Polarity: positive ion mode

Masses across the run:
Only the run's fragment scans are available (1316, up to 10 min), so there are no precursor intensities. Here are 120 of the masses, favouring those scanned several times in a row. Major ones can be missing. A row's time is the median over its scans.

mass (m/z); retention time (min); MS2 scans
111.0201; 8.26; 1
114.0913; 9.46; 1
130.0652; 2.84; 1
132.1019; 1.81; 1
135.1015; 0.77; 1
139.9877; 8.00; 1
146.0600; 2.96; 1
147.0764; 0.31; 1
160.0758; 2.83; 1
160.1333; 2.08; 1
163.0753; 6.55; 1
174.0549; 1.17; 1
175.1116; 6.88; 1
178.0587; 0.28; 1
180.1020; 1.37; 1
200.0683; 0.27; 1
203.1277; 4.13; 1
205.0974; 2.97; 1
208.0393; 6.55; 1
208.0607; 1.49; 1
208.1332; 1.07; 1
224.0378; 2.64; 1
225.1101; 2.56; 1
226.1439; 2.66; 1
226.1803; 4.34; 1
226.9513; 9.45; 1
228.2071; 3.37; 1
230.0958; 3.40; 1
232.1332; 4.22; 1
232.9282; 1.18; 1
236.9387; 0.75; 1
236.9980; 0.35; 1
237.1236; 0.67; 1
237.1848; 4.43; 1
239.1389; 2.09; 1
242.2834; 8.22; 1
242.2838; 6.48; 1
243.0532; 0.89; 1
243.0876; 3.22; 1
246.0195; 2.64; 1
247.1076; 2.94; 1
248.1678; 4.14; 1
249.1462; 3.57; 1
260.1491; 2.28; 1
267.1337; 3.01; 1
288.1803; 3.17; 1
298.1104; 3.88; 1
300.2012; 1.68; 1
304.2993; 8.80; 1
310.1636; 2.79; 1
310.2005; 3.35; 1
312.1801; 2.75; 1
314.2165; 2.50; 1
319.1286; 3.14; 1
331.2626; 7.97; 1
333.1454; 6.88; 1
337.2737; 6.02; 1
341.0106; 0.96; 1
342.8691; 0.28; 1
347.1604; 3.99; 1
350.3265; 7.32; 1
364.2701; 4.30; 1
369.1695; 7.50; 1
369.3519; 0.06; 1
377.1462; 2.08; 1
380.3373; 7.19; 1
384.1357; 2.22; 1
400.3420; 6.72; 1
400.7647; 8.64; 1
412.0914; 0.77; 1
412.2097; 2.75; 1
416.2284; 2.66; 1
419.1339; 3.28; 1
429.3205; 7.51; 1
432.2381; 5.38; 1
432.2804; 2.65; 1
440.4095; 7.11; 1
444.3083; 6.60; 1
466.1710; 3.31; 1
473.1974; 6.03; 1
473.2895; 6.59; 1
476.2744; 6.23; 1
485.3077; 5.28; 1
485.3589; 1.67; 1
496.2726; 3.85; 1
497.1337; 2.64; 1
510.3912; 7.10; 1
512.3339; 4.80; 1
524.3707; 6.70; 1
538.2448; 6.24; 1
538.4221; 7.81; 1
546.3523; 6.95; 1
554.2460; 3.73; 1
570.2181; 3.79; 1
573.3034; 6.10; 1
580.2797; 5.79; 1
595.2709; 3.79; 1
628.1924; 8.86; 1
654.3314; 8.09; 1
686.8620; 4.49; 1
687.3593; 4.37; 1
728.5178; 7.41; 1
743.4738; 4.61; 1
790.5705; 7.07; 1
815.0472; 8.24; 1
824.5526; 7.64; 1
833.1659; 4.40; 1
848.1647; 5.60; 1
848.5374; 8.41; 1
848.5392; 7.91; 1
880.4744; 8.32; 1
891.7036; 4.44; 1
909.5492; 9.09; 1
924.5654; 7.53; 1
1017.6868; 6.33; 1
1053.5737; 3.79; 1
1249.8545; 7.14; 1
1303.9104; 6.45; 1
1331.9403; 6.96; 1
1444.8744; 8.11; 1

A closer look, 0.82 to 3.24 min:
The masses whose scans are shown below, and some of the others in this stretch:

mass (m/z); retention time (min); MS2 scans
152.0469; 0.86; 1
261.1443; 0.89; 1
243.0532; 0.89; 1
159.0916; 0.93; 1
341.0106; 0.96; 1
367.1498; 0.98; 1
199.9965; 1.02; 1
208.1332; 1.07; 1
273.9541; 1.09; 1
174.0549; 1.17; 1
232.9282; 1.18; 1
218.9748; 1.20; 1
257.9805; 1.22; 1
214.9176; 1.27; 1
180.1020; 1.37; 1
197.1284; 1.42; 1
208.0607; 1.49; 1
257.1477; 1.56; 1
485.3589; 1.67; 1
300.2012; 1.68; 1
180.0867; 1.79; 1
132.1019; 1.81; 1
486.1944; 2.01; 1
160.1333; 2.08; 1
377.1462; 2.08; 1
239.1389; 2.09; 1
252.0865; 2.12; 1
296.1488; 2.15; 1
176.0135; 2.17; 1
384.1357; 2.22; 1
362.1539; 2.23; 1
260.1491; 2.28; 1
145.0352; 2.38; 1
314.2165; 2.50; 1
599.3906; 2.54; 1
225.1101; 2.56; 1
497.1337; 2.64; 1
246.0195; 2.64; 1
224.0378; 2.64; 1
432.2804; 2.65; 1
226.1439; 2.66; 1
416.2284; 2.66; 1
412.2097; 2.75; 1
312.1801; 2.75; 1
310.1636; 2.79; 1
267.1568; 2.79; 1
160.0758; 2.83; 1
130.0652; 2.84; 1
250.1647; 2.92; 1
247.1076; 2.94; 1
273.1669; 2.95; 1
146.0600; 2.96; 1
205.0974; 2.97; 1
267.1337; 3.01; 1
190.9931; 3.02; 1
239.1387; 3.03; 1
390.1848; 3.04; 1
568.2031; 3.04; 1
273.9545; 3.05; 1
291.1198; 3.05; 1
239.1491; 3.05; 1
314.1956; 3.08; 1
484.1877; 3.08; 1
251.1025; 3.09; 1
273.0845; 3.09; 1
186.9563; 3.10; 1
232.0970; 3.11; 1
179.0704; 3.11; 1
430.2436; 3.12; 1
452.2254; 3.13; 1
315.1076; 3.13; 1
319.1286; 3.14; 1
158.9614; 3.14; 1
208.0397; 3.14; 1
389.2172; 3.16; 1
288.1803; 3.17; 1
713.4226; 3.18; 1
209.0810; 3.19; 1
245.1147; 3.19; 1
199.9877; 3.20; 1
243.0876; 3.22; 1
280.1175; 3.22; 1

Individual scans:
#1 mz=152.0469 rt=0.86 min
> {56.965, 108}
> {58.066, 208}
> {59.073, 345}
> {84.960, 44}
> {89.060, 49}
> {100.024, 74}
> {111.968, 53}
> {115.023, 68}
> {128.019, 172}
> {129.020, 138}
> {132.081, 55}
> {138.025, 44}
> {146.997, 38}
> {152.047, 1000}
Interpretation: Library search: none. No formula scored well. By mass alone: 89.060 C4H9O2+, 58.066 C3H8N+.

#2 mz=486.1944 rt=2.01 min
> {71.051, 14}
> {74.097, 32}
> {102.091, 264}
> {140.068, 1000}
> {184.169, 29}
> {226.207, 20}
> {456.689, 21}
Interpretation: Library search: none. Formula candidates: C20H33NNaO11+ 0.70. The first would be C20H33NO11 as [M+Na]+. If C20H33NNaO11+: assigned ions: 140.068 C5H11NNaO2+, 102.091 C5H12NO+.

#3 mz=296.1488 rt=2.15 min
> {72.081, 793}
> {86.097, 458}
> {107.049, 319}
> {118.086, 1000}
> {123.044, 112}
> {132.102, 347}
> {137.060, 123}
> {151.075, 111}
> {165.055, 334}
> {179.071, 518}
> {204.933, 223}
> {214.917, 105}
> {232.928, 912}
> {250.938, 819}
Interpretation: Likely formula C15H21NO5 ([M+H]+, ion C15H22NO5+). Class: Carboxylic acids and derivatives.
Peaks: m/z 72.081 C4H10N+ | m/z 86.097 C5H12N+ | m/z 107.049 C7H7O+ | m/z 118.086 C5H12NO2+ | m/z 123.044 C7H7O2+ | m/z 132.102 C6H14NO2+ | m/z 137.060 C8H9O2+ | m/z 151.075 C9H11O2+ | m/z 165.055 C9H9O3+ | m/z 179.071 C10H11O3+

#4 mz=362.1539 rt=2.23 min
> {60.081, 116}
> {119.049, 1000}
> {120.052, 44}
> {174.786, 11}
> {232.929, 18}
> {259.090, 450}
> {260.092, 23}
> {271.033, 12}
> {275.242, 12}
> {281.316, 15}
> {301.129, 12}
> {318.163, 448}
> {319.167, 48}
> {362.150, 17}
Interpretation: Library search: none. Formula candidates: C18H24N3O3S+ 0.11. Mass differences fit CO2 to 318.163. By mass alone: 60.081 C3H10N+.

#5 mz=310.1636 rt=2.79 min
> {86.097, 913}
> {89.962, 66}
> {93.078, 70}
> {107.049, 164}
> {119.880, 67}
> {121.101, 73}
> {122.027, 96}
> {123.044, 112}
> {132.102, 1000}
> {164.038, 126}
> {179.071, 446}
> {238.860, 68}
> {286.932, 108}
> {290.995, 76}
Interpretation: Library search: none. Formula candidates: C16H24NO5+ 0.16. By mass alone: 132.102 C6H14NO2+, 121.101 C9H13+, 107.049 C7H7O+, 86.097 C5H12N+.

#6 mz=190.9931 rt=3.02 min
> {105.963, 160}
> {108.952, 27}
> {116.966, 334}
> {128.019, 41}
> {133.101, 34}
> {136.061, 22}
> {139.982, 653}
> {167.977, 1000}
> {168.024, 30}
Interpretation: Likely inorganic or metal-containing ion.

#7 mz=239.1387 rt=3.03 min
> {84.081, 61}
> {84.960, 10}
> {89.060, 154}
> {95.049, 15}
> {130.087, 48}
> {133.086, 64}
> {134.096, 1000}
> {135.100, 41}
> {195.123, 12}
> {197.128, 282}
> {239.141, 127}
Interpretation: Best ion formula, uncertain: C12H19N2O3+. Class: Carboxylic acids and derivatives.
Peaks: m/z 84.081 C5H10N+ | m/z 130.087 C6H12NO2+ | m/z 134.096 C9H12N+ | m/z 197.128 C10H17N2O2+ | m/z 239.141 C12H19N2O3+ (precursor)
Candidates for C12H18N2O3 [M+H]+, with the chance of each: CC(=O)NC(CCCCn1cccc1)C(=O)O (in silico) 0.17 | something else 0.83

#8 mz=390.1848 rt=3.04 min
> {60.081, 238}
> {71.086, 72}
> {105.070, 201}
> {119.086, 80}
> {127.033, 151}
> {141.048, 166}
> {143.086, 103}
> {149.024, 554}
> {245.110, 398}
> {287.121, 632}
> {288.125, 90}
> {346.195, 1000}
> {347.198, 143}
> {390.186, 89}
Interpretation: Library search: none. Formula candidates: C20H28N3O3S+ 0.64. The first would be C20H27N3O3S as [M+H]+. If C20H28N3O3S+: assigned product ions: 346.195 C19H28N3OS+, 287.121 C16H19N2OS+, 245.110 C14H17N2S+, 149.024 C8H5O3+, 143.086 C11H11+, 141.048 C6H9N2S+, 127.033 C5H7N2S+, 119.086 C9H11+, 105.070 C8H9+, 71.086 C5H11+, 60.081 C3H10N+. Mass differences fit CO2 to 346.195.

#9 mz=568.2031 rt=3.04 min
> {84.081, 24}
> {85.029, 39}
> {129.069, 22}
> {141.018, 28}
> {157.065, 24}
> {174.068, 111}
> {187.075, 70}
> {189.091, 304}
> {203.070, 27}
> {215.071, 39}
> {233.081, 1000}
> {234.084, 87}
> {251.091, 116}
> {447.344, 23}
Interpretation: Likely formula C26H30O13 ([M+NH4]+, ion C26H34NO13+).
Peaks: m/z 174.068 C11H10O2+• | m/z 187.075 C12H11O2+ | m/z 189.091 C12H13O2+ | m/z 233.081 C13H13O4+ | m/z 251.091 C13H15O5+

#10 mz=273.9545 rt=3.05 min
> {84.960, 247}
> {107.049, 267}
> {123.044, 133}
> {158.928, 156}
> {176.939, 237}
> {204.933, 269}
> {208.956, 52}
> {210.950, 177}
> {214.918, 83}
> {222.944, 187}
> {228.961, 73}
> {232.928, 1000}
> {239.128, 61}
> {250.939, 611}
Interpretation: Likely inorganic or metal-containing ion.

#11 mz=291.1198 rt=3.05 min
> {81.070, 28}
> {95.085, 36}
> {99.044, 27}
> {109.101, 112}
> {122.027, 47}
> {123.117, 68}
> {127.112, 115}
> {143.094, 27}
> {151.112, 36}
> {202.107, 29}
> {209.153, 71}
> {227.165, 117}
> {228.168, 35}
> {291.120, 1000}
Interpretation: Best ion formula, uncertain: C14H20NaO5+. Another ion of the same compound would help confirm this.
Peaks: m/z 81.070 C6H9+ | m/z 95.085 C7H11+ | m/z 99.044 C5H7O2+ | m/z 109.101 C8H13+ | m/z 123.117 C9H15+ | m/z 127.112 C8H15O+ | m/z 151.112 C10H15O+ | m/z 291.120 C14H20NaO5+ (precursor)

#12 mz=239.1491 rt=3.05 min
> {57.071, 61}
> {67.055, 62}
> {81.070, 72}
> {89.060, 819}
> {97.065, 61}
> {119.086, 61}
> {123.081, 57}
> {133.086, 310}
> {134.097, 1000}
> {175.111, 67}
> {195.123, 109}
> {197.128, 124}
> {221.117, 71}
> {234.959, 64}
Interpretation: Composition C10H23O6+; not identified further. Class: Organooxygen compounds.
Peaks: m/z 57.071 C4H9+ | m/z 67.055 C5H7+ | m/z 81.070 C6H9+ | m/z 89.060 C4H9O2+ | m/z 97.065 C6H9O+ | m/z 119.086 C9H11+ | m/z 123.081 C8H11O+ | m/z 133.086 C6H13O3+ | m/z 195.123 C8H19O5+

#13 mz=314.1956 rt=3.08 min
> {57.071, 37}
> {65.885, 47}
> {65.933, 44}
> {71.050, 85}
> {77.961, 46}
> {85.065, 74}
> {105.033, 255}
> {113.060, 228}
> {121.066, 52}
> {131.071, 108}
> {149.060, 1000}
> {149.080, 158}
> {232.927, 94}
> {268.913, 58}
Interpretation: Best ion formula, uncertain: C16H28NO5+.
Peaks: m/z 71.050 C4H7O+ | m/z 85.065 C5H9O+ | m/z 105.033 C7H5O+ | m/z 113.060 C6H9O2+ | m/z 131.071 C6H11O3+ | m/z 149.060 C9H9O2+
Candidates for C16H24O5 [M+NH4]+, with the chance of each: 2-[2-(2-propan-2-yloxyethoxy)ethoxy]ethyl benzoate, CC(C)OCCOCCOCCOC(=O)c1ccccc1 0.09 | 2-[2-(2-propoxyethoxy)ethoxy]ethyl benzoate, CCCOCCOCCOCCOC(=O)c1ccccc1 (in silico) 0.08 | something else 0.83

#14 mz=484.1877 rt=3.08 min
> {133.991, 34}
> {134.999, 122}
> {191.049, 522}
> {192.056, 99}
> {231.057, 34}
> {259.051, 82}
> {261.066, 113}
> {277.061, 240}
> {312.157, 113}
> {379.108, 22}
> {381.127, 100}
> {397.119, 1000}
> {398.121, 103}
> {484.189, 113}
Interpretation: Best ion formula, uncertain: C18H35N3O8PS+. Another ion of the same compound would help confirm this.
Peaks: m/z 277.061 C6H18N2O6PS+ | m/z 397.119 C14H26N2O7PS+ | m/z 484.189 C18H35N3O8PS+ (precursor)

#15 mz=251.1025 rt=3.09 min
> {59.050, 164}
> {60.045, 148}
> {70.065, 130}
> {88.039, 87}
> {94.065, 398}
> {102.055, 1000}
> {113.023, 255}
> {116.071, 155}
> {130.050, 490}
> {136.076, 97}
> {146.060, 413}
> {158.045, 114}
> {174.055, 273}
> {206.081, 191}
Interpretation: Tentatively methyl 4-(2-aminophenyl)-2-formamido-4-oxobutanoate, COC(=O)C(CC(=O)c1ccccc1N)NC=O or a related isomer (C12H14N2O4, [M+H]+).
Peaks: m/z 59.050 C3H7O+ | m/z 60.045 C2H6NO+ | m/z 70.065 C4H8N+ | m/z 88.039 C3H6NO2+ | m/z 94.065 C6H8N+ | m/z 102.055 C4H8NO2+ | m/z 113.023 C5H5O3+ | m/z 116.071 C5H10NO2+ | m/z 130.050 C5H8NO3+ | m/z 136.076 C8H10NO+ | m/z 146.060 C9H8NO+ | m/z 158.045 C6H8NO4+ | m/z 174.055 C10H8NO2+ | m/z 206.081 C11H12NO3+
Candidates for C12H14N2O4 [M+H]+, with the chance of each: methyl 4-(2-aminophenyl)-2-formamido-4-oxobutanoate, COC(=O)C(CC(=O)c1ccccc1N)NC=O 0.34 | something else 0.66

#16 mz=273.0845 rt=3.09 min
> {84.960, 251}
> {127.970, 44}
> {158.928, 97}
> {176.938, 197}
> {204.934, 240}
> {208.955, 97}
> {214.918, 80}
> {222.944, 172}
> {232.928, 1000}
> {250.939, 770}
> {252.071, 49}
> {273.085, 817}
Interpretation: Comes out with scan 15, and together they fit one molecule, C12H14N2O4, as [M+H]+ there and [M+Na]+ here. That would make the ion C12H14N2NaO4+.

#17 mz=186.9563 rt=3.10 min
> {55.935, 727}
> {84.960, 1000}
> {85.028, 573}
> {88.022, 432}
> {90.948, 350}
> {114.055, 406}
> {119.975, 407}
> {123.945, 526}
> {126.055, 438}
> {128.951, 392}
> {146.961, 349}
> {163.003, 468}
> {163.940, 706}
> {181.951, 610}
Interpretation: Likely inorganic or metal-containing ion.

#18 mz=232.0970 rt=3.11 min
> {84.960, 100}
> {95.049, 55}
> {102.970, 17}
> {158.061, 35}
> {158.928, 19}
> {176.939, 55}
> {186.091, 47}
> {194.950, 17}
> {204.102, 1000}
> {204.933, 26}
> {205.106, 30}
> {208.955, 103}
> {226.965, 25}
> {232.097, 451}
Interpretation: Best ion formula, uncertain: C13H14NO3+.
Peaks: m/z 95.049 C6H7O+ | m/z 186.091 C12H12NO+ | m/z 204.102 C12H14NO2+ | m/z 232.097 C13H14NO3+ (precursor)

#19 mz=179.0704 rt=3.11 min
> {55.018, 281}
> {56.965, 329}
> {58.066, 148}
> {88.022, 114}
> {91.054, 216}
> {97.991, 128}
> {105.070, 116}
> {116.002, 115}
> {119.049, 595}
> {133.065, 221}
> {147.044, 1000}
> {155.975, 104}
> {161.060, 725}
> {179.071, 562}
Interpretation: [M+H]+ of C10H10O3; probably Coniferyl aldehyde, COc1cc(C=CC=O)ccc1O or a near isomer.
Peaks: m/z 55.018 C3H3O+ | m/z 91.054 C7H7+ | m/z 105.070 C8H9+ | m/z 119.049 C8H7O+ | m/z 133.065 C9H9O+ | m/z 147.044 C9H7O2+ | m/z 161.060 C10H9O2+ | m/z 179.071 C10H11O3+ (precursor)
Candidates for C10H10O3 [M+H]+, with the chance of each: Coniferyl aldehyde, COc1cc(C=CC=O)ccc1O 0.48 | 3-(3-hydroxy-4-methoxyphenyl)prop-2-enal, COc1ccc(C=CC=O)cc1O 0.07 | 3-(2-hydroxy-3-methoxyphenyl)prop-2-enal, COc1cccc(C=CC=O)c1O 0.04 | something else 0.41

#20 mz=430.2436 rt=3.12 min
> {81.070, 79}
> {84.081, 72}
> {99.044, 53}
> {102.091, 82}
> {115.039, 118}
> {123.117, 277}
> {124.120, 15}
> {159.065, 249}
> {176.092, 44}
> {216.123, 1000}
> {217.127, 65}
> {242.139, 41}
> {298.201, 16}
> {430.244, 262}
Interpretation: [M+H]+ of C21H35NO8, probably COC(=O)CCC(=O)OCCN1C(C)(C)CC(OC(=O)CCC(=O)OC)CC1(C)C. Class: Carboxylic acids and derivatives.
Peaks: m/z 81.070 C6H9+ | m/z 84.081 C5H10N+ tetrahydropyridinium (piperidine type) | m/z 99.044 C5H7O2+ | m/z 102.091 C5H12NO+ | m/z 115.039 C5H7O3+ (*C(=O)CCC(=O)OC) | m/z 123.117 C9H15+ | m/z 159.065 C7H11O4+ (*CCOC(=O)CCC(=O)OC) | m/z 176.092 C7H14NO4+ | m/z 216.123 C10H18NO4+ | m/z 242.139 C12H20NO4+ | m/z 430.244 C21H36NO8+ (precursor)
Candidates for C21H35NO8 [M+H]+, with the chance of each: COC(=O)CCC(=O)OCCN1C(C)(C)CC(OC(=O)CCC(=O)OC)CC1(C)C 0.78 | something else 0.22

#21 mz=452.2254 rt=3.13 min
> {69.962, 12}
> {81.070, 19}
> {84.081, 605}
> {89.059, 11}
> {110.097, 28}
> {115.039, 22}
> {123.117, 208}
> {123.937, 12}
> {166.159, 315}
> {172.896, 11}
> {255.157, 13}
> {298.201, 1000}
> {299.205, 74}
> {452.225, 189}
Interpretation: Comes out with scan 20, and the two masses fit one molecule, C21H35NO8, as [M+H]+ there and [M+Na]+ here. [M+Na]+ of C21H35NO8; best candidate, uncertain: COC(=O)CCC(=O)OCCN1C(C)(C)CC(OC(=O)CCC(=O)OC)CC1(C)C.
Peaks: m/z 84.081 C5H10N+ | m/z 123.117 C9H15+ | m/z 166.159 C11H20N+ | m/z 298.201 C16H28NO4+ | m/z 452.225 C21H35NNaO8+ (precursor)
Candidates for C21H35NO8 [M+Na]+, with the chance of each: COC(=O)CCC(=O)OCCN1C(C)(C)CC(OC(=O)CCC(=O)OC)CC1(C)C 0.52 | something else 0.48

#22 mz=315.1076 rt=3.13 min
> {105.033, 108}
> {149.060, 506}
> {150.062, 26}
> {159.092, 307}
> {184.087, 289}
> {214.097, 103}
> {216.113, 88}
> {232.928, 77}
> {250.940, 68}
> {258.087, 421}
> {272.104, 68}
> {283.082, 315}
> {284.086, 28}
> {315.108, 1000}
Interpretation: Likely formula C15H14N4O4 ([M+H]+, ion C15H15N4O4+). This scan alone may not settle the call.
Peaks: m/z 105.033 C7H5O+ | m/z 149.060 C9H9O2+ | m/z 159.092 C10H11N2+ | m/z 184.087 C11H10N3+ | m/z 214.097 C12H12N3O+ | m/z 216.113 C12H14N3O+ | m/z 258.087 C13H12N3O3+ | m/z 272.104 C14H14N3O3+ | m/z 283.082 C14H11N4O3+ | m/z 315.108 C15H15N4O4+ (precursor)

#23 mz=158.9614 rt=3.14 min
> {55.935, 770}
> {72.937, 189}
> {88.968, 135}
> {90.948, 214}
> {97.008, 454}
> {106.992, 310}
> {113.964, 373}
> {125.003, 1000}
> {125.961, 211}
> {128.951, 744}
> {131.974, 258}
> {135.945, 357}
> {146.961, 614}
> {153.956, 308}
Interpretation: Likely salt cluster ion.

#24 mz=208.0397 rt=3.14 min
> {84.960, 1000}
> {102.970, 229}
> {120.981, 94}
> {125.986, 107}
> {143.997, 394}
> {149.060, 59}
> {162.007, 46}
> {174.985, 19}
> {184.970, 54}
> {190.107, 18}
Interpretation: Likely calcium adduct ion: CaC7H10N3O2+.

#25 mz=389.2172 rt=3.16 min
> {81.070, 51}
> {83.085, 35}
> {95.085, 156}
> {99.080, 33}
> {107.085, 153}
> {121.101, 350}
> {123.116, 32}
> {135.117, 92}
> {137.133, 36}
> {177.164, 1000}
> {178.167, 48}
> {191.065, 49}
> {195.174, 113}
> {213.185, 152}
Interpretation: Likely formula C19H32O8 ([M+H]+, ion C19H33O8+).
Peaks: m/z 81.070 C6H9+ | m/z 95.085 C7H11+ | m/z 107.085 C8H11+ | m/z 121.101 C9H13+ | m/z 135.117 C10H15+ | m/z 177.164 C13H21+ | m/z 195.174 C13H23O+ | m/z 213.185 C13H25O2+

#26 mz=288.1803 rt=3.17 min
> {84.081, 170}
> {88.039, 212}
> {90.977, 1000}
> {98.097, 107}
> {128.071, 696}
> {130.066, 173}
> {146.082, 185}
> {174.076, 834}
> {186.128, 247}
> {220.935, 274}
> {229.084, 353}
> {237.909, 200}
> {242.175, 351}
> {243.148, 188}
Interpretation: Best ion formula, uncertain: C14H26NO5+. Another ion of the same compound would help confirm this.
Peaks: m/z 84.081 C5H10N+ | m/z 88.039 C3H6NO2+ | m/z 98.097 C6H12N+ | m/z 128.071 C6H10NO2+ | m/z 130.066 C9H8N+ | m/z 146.082 C6H12NO3+ | m/z 174.076 C7H12NO4+ | m/z 186.128 C13H16N+ | m/z 242.175 C13H24NO3+

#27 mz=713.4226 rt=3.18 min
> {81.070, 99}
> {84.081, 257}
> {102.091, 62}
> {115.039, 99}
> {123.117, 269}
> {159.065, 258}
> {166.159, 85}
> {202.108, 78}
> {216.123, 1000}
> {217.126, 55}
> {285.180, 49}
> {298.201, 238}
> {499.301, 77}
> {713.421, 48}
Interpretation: Best ion formula, uncertain: C36H61N2O12+.
Peaks: m/z 81.070 C6H9+ | m/z 84.081 C5H10N+ | m/z 102.091 C5H12NO+ | m/z 115.039 C5H7O3+ | m/z 123.117 C9H15+ | m/z 159.065 C7H11O4+ | m/z 166.159 C11H20N+ | m/z 202.108 C9H16NO4+ | m/z 216.123 C10H18NO4+ | m/z 285.180 C14H25N2O4+ | m/z 298.201 C16H28NO4+ | m/z 499.301 C25H43N2O8+ | m/z 713.421 C36H61N2O12+ (precursor)

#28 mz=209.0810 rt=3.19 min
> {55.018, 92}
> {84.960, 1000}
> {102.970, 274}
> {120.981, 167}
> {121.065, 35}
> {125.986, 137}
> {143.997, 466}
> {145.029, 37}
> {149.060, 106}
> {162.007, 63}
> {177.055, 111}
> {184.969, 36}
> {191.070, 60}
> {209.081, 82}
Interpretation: Best ion formula, uncertain: C11H13O4+. This spectrum alone may not be enough to confirm it. Much of the strong signal is not assigned to this ion.

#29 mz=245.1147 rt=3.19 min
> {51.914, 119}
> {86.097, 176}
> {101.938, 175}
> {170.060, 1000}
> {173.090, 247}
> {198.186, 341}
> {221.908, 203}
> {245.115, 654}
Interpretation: Best ion formula, uncertain: C11H13N6O+. May be an in-source fragment.

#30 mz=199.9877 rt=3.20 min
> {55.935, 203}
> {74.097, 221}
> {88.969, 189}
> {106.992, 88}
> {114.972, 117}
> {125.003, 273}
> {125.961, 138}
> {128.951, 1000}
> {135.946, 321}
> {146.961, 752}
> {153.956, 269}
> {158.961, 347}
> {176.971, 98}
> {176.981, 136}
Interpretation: Likely inorganic or metal-containing ion.

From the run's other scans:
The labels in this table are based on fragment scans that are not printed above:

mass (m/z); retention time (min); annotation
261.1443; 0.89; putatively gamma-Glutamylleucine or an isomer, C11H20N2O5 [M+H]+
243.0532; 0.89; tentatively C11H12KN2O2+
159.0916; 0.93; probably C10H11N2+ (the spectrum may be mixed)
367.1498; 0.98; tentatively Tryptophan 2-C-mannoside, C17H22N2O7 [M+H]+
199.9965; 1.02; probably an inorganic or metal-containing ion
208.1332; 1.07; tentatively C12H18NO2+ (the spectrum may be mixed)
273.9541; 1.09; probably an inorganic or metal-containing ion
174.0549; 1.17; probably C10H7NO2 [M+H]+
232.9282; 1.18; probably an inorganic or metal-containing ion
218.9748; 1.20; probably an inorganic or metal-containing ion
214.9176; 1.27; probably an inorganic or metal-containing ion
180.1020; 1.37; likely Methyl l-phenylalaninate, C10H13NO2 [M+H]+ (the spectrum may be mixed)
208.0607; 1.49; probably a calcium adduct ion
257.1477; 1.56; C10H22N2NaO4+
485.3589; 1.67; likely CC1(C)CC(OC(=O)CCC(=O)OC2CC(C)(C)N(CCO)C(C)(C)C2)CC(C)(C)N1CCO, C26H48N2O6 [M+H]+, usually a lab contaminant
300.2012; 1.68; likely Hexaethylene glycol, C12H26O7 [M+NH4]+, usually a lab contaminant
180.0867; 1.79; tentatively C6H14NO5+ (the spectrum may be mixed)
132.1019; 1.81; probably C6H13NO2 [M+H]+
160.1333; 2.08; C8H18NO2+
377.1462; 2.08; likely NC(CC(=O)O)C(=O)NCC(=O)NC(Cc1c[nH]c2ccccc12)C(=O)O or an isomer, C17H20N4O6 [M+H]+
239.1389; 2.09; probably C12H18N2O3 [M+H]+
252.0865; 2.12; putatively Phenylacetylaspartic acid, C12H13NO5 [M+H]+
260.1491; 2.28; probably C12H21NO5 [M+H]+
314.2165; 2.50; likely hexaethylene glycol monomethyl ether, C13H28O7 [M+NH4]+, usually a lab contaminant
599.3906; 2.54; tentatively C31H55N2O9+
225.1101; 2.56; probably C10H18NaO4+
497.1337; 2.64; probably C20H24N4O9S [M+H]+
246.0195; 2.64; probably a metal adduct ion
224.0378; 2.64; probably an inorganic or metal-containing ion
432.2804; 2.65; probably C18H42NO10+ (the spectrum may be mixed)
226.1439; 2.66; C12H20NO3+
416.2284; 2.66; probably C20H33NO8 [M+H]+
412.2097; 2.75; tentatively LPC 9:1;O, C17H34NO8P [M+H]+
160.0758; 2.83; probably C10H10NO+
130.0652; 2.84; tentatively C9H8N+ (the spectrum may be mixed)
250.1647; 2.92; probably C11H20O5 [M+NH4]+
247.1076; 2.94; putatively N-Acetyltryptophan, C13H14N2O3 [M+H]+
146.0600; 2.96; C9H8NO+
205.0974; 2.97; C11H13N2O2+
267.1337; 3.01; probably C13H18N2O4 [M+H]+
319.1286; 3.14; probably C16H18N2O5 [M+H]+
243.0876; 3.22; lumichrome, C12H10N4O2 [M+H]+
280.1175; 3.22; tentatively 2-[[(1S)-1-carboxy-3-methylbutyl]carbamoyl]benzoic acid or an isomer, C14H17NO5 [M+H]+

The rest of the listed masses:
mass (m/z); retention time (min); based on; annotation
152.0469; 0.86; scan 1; not assigned
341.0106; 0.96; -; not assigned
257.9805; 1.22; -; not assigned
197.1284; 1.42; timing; probably [M+NH4]+ of the molecule that gives 180.1020 (likely Methyl l-phenylalaninate)
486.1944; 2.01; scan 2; not assigned
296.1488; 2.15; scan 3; probably C15H21NO5 [M+H]+
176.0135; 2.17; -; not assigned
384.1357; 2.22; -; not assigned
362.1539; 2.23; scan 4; not assigned
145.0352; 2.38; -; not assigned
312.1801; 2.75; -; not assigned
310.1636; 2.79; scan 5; not assigned
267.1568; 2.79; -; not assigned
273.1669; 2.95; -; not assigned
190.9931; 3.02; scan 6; probably an inorganic or metal-containing ion
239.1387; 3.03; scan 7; tentatively C12H19N2O3+
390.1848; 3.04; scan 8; not assigned
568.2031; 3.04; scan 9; probably C26H30O13 [M+NH4]+
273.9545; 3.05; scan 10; probably an inorganic or metal-containing ion
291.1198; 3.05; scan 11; tentatively C14H20NaO5+
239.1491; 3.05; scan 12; C10H23O6+
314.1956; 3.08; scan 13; tentatively C16H28NO5+
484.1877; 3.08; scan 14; tentatively C18H35N3O8PS+
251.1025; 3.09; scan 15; tentatively methyl 4-(2-aminophenyl)-2-formamido-4-oxobutanoate or an isomer, C12H14N2O4 [M+H]+
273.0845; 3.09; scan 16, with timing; probably [M+Na]+ of the molecule that gives 251.1025 (C12H14N2O4)
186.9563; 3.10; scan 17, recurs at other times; probably an inorganic or metal-containing ion (perhaps background, or a peak's tail)
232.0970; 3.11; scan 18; tentatively C13H14NO3+
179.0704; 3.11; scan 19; likely Coniferyl aldehyde or an isomer, C10H10O3 [M+H]+
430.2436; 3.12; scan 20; likely COC(=O)CCC(=O)OCCN1C(C)(C)CC(OC(=O)CCC(=O)OC)CC1(C)C, C21H35NO8 [M+H]+, usually a lab contaminant
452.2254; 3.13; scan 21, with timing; probably [M+Na]+ of the molecule that gives 430.2436 (C21H35NO8), usually a lab contaminant
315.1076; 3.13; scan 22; probably C15H14N4O4 [M+H]+
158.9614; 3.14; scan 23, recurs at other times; probably a salt cluster ion (perhaps background, or a peak's tail)
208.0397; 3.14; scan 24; probably a calcium adduct ion
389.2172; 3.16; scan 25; probably C19H32O8 [M+H]+
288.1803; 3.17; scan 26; tentatively C14H26NO5+
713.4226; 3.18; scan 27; tentatively C36H61N2O12+
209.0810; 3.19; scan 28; tentatively C11H13O4+ (the spectrum may be mixed)
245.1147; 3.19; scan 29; tentatively C11H13N6O+
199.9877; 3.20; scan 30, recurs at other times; probably an inorganic or metal-containing ion (perhaps background, or a peak's tail)

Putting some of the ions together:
- At 1.37 min, 2 masses probably come from one molecule, likely Methyl l-phenylalaninate (C10H13NO2): 180.1020 [M+H]+ and 197.1284 [M+NH4]+.
- At 3.09 min, 2 masses probably come from one molecule, tentatively methyl 4-(2-aminophenyl)-2-formamido-4-oxobutanoate or an isomer (C12H14N2O4): 251.1025 [M+H]+ and 273.0845 [M+Na]+.
- At 3.12 min, 2 masses probably come from one molecule, likely COC(=O)CCC(=O)OCCN1C(C)(C)CC(OC(=O)CCC(=O)OC)CC1(C)C (C21H35NO8), usually a lab contaminant: 430.2436 [M+H]+ and 452.2254 [M+Na]+.